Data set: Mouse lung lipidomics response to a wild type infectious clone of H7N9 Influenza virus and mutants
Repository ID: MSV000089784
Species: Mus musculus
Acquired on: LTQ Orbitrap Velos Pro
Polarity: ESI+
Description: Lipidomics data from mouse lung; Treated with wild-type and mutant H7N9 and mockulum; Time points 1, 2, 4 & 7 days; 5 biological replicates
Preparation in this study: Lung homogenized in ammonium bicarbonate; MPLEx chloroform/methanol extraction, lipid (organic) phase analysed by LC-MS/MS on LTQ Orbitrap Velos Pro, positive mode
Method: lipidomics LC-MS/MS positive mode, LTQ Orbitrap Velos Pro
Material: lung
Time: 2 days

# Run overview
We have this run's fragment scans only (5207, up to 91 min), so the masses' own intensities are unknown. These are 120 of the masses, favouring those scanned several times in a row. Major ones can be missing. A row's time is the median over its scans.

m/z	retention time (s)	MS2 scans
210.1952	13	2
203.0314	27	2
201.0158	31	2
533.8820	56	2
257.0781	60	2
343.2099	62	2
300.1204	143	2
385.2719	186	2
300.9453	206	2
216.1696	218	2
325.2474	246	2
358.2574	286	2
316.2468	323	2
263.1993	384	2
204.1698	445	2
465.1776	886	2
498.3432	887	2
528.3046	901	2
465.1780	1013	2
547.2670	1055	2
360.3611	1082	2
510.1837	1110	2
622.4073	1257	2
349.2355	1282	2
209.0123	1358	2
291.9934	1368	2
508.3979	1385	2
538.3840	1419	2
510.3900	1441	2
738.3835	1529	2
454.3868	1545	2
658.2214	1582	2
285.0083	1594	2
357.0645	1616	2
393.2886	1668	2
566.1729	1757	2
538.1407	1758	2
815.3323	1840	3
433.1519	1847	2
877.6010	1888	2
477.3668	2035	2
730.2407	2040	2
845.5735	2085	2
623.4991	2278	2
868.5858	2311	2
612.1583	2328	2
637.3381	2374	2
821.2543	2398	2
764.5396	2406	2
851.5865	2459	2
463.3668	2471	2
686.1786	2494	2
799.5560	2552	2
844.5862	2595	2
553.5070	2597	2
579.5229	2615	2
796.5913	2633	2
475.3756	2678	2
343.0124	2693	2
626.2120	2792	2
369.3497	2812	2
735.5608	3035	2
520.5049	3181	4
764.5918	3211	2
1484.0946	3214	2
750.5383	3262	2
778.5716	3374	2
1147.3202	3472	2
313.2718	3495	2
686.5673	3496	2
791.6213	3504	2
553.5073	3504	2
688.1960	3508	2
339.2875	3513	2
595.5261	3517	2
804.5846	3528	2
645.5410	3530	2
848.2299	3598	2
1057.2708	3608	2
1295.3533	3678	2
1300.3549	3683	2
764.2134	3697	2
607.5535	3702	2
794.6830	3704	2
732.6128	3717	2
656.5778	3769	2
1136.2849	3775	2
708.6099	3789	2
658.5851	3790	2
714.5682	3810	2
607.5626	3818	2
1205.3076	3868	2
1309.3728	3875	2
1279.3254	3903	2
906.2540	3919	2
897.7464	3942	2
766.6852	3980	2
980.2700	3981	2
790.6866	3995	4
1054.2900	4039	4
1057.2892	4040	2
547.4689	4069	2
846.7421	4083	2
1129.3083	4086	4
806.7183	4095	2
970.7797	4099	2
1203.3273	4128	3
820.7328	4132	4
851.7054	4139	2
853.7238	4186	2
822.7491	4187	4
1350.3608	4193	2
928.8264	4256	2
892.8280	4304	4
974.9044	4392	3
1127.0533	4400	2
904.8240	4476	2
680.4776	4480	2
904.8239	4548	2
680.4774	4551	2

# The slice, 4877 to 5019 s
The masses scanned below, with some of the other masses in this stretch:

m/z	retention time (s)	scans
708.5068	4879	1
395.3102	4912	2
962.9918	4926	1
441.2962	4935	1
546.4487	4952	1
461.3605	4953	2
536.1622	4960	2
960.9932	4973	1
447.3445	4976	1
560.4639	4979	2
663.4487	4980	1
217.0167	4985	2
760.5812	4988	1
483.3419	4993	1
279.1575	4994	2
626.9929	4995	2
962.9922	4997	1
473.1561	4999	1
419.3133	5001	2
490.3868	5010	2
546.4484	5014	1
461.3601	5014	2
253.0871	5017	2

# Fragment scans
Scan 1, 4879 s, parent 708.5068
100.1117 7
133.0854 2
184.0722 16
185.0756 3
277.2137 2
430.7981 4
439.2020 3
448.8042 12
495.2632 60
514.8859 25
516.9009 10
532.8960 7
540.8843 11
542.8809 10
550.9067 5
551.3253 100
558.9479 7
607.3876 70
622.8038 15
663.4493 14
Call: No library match. No confident formula. Losses from the precursor: C2H7N to 663.4493. By mass alone: 100.1117 C6H14N+.

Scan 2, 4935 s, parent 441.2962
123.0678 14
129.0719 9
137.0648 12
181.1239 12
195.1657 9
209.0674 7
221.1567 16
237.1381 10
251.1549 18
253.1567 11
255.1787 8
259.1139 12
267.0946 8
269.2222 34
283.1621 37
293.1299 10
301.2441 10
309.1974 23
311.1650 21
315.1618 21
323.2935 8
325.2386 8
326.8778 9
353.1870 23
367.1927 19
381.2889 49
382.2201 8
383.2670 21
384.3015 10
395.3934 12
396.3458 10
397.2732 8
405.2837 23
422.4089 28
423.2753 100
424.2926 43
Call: Ion formula probably C26H42NaO4+. Another ion of the same compound would help confirm this. Some main peaks are unassigned, so the spectrum may be mixed.

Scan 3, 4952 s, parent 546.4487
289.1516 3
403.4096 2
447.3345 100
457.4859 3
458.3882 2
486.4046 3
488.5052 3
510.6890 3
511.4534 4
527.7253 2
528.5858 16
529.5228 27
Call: Ion formula probably C34H60NO4+. This scan alone may not settle the call.

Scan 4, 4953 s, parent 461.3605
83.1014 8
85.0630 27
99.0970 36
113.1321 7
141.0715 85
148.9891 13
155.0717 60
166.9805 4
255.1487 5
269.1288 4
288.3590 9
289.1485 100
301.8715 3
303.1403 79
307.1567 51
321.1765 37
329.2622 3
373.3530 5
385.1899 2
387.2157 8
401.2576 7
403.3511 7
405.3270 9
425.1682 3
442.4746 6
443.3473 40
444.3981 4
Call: Ion formula probably C29H49O4+. This scan alone may not settle the call. Some main peaks are unassigned, so the spectrum may be mixed.

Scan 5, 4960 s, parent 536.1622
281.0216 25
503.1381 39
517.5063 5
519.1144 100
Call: Likely siloxane background ion. This scan alone may not settle the call.

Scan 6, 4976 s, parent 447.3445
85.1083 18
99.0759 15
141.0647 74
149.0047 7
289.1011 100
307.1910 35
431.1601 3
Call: Ion formula probably C28H47O4+. Some main peaks are unassigned, so the spectrum may be mixed.

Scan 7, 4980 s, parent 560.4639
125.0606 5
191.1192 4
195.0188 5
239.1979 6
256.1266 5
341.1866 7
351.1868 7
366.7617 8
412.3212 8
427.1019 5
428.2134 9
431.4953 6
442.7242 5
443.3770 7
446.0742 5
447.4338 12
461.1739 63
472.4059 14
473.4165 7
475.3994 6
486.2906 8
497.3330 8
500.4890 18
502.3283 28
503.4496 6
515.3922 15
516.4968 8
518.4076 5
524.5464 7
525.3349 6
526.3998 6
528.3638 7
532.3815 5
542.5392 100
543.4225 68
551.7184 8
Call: Composition C35H62NO4+; not identified further. This scan alone may not settle the call. Some main peaks are unassigned, so the spectrum may be mixed.

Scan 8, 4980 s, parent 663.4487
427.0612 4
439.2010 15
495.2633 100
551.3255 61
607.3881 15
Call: Fragments: 607.3881 C38H56O4P+, 551.3255 C34H48O4P+, 495.2633 C30H40O4P+. Likely Tris(2,4-di-tert-butylphenyl)phosphate, CC(C)(C)c1ccc(OP(=O)(Oc2ccc(C(C)(C)C)cc2C(C)(C)C)Oc2ccc(C(C)(C)C)cc2C(C)(C)C)c(C(C)(C)C)c1 (C42H63O4P, [M+H]+).
Possible structures for C42H63O4P [M+H]+ (probability):
  Tris(2,4-di-tert-butylphenyl)phosphate, CC(C)(C)c1ccc(OP(=O)(Oc2ccc(C(C)(C)C)cc2C(C)(C)C)Oc2ccc(C(C)(C)C)cc2C(C)(C)C)c(C(C)(C)C)c1 (80%)
  tris(3,5-ditert-butylphenyl) phosphate, CC(C)(C)c1cc(OP(=O)(Oc2cc(C(C)(C)C)cc(C(C)(C)C)c2)Oc2cc(C(C)(C)C)cc(C(C)(C)C)c2)cc(C(C)(C)C)c1 (4%)
  something else (16%)

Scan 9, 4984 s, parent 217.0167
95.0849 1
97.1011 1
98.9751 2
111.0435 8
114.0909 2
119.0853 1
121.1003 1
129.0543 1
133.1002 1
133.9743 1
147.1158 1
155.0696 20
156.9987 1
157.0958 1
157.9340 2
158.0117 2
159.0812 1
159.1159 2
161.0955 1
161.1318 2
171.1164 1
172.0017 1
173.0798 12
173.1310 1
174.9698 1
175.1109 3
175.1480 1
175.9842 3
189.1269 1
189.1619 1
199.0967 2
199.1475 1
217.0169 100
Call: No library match. No confident formula.

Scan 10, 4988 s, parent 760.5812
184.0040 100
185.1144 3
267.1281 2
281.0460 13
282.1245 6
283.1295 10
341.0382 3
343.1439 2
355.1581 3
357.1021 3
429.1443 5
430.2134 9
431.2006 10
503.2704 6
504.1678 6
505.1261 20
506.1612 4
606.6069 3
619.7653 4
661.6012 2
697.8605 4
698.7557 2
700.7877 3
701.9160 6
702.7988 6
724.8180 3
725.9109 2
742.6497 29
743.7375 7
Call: Fragments: 283.1295 C11H24O6P+, 282.1245 C14H21NO3P+. Ion formula probably C42H83NO8P+.

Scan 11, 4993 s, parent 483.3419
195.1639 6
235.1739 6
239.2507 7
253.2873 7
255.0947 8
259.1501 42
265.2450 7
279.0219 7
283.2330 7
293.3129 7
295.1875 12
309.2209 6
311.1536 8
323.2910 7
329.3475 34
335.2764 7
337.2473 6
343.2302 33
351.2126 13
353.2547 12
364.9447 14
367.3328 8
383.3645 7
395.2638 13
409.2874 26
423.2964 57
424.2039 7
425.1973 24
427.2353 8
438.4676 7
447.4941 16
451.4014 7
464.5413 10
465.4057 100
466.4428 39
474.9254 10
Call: Ion formula probably C29H48NaO4+. Another ion of the same compound would help confirm this.

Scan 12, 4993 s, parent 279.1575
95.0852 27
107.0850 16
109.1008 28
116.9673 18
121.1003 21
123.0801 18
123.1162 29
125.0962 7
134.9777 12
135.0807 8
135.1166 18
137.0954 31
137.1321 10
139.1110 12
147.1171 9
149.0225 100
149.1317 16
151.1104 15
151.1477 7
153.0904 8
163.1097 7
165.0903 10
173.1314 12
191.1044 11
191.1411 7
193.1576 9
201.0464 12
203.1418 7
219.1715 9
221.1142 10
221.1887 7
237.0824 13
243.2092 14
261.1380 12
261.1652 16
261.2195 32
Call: Likely formula C16H22O4 ([M+H]+, ion C16H23O4+). Likely class: Benzene and substituted derivatives.

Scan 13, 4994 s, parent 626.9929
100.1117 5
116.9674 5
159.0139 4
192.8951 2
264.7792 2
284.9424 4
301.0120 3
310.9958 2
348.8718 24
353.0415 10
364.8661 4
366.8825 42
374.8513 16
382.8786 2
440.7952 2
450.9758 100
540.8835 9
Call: Likely inorganic or metal-containing ion.

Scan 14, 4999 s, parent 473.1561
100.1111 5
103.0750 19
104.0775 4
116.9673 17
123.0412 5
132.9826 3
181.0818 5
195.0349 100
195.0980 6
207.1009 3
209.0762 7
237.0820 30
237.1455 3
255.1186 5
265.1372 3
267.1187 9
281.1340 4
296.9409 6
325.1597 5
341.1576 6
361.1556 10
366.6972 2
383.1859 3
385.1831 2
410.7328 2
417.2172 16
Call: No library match. No confident formula. By mass alone: 103.0750 C5H11O2+, 100.1111 C6H14N+.

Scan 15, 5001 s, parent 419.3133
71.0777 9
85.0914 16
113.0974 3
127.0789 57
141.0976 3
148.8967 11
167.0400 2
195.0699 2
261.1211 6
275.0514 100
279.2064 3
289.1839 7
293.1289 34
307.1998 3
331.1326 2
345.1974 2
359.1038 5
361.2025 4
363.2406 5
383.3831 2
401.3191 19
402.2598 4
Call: Ion formula probably C26H43O4+. This scan alone may not settle the call. Some main peaks are unassigned, so the spectrum may be mixed.

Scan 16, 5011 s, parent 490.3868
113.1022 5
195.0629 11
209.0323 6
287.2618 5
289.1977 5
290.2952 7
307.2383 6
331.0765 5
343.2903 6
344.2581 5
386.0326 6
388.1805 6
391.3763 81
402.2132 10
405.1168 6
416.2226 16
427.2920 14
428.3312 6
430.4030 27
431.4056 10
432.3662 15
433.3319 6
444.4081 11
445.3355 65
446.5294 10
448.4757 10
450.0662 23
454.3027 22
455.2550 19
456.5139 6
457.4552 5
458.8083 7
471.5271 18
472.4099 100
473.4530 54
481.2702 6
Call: Ion formula probably C30H52NO4+. Some main peaks are unassigned, so the spectrum may be mixed.

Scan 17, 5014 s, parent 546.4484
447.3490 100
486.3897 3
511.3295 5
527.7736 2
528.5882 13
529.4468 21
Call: Ion formula probably C34H60NO4+. This scan alone may not settle the call.

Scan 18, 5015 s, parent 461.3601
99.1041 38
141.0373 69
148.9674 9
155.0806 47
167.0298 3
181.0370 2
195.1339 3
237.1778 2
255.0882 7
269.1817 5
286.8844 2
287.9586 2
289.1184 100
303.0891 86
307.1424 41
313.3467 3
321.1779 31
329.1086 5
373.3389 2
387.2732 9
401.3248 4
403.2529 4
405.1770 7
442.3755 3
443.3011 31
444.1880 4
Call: Composition C29H49O4+; not identified further. This scan alone may not settle the call. Some main peaks are unassigned, so the spectrum may be mixed.

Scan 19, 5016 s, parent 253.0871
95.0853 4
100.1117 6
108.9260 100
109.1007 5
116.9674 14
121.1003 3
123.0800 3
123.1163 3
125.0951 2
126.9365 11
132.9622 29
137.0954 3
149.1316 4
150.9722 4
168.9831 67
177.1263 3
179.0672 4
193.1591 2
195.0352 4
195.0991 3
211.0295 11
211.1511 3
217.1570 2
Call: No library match. No confident formula. By mass alone: 109.1007 C8H13+.

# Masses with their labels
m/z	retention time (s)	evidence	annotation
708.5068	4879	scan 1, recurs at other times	unknown (perhaps background, or a peak's tail)
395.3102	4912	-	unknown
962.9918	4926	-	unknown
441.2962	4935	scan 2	tentatively C26H42NaO4+ (the spectrum may be mixed)
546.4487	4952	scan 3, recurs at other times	tentatively C34H60NO4+ (perhaps background, or a peak's tail)
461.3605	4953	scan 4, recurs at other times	tentatively C29H49O4+ (the spectrum may be mixed) (perhaps background, or a peak's tail)
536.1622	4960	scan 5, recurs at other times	probably a siloxane background ion (perhaps background, or a peak's tail)
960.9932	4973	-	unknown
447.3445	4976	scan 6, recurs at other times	tentatively C28H47O4+ (the spectrum may be mixed) (perhaps background, or a peak's tail)
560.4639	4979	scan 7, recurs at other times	probably C35H62NO4+ (the spectrum may be mixed) (perhaps background, or a peak's tail)
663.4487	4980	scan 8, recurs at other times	likely Tris(2,4-di-tert-butylphenyl)phosphate, C42H63O4P [M+H]+, usually a lab contaminant (perhaps background, or a peak's tail)
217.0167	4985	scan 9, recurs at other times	unknown (perhaps background, or a peak's tail)
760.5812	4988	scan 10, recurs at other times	tentatively C42H83NO8P+ (perhaps background, or a peak's tail)
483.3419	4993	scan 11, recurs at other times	tentatively C29H48NaO4+ (perhaps background, or a peak's tail)
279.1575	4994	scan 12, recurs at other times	probably C16H22O4 [M+H]+ (perhaps background, or a peak's tail)
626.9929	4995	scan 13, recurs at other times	probably an inorganic or metal-containing ion (perhaps background, or a peak's tail)
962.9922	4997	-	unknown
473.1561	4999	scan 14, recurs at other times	unknown (perhaps background, or a peak's tail)
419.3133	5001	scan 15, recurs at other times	tentatively C26H43O4+ (the spectrum may be mixed) (perhaps background, or a peak's tail)
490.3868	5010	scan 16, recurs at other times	tentatively C30H52NO4+ (the spectrum may be mixed) (perhaps background, or a peak's tail)
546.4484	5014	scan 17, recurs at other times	tentatively C34H60NO4+ (perhaps background, or a peak's tail)
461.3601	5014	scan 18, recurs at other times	probably C29H49O4+ (the spectrum may be mixed) (perhaps background, or a peak's tail)
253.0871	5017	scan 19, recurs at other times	unknown (perhaps background, or a peak's tail)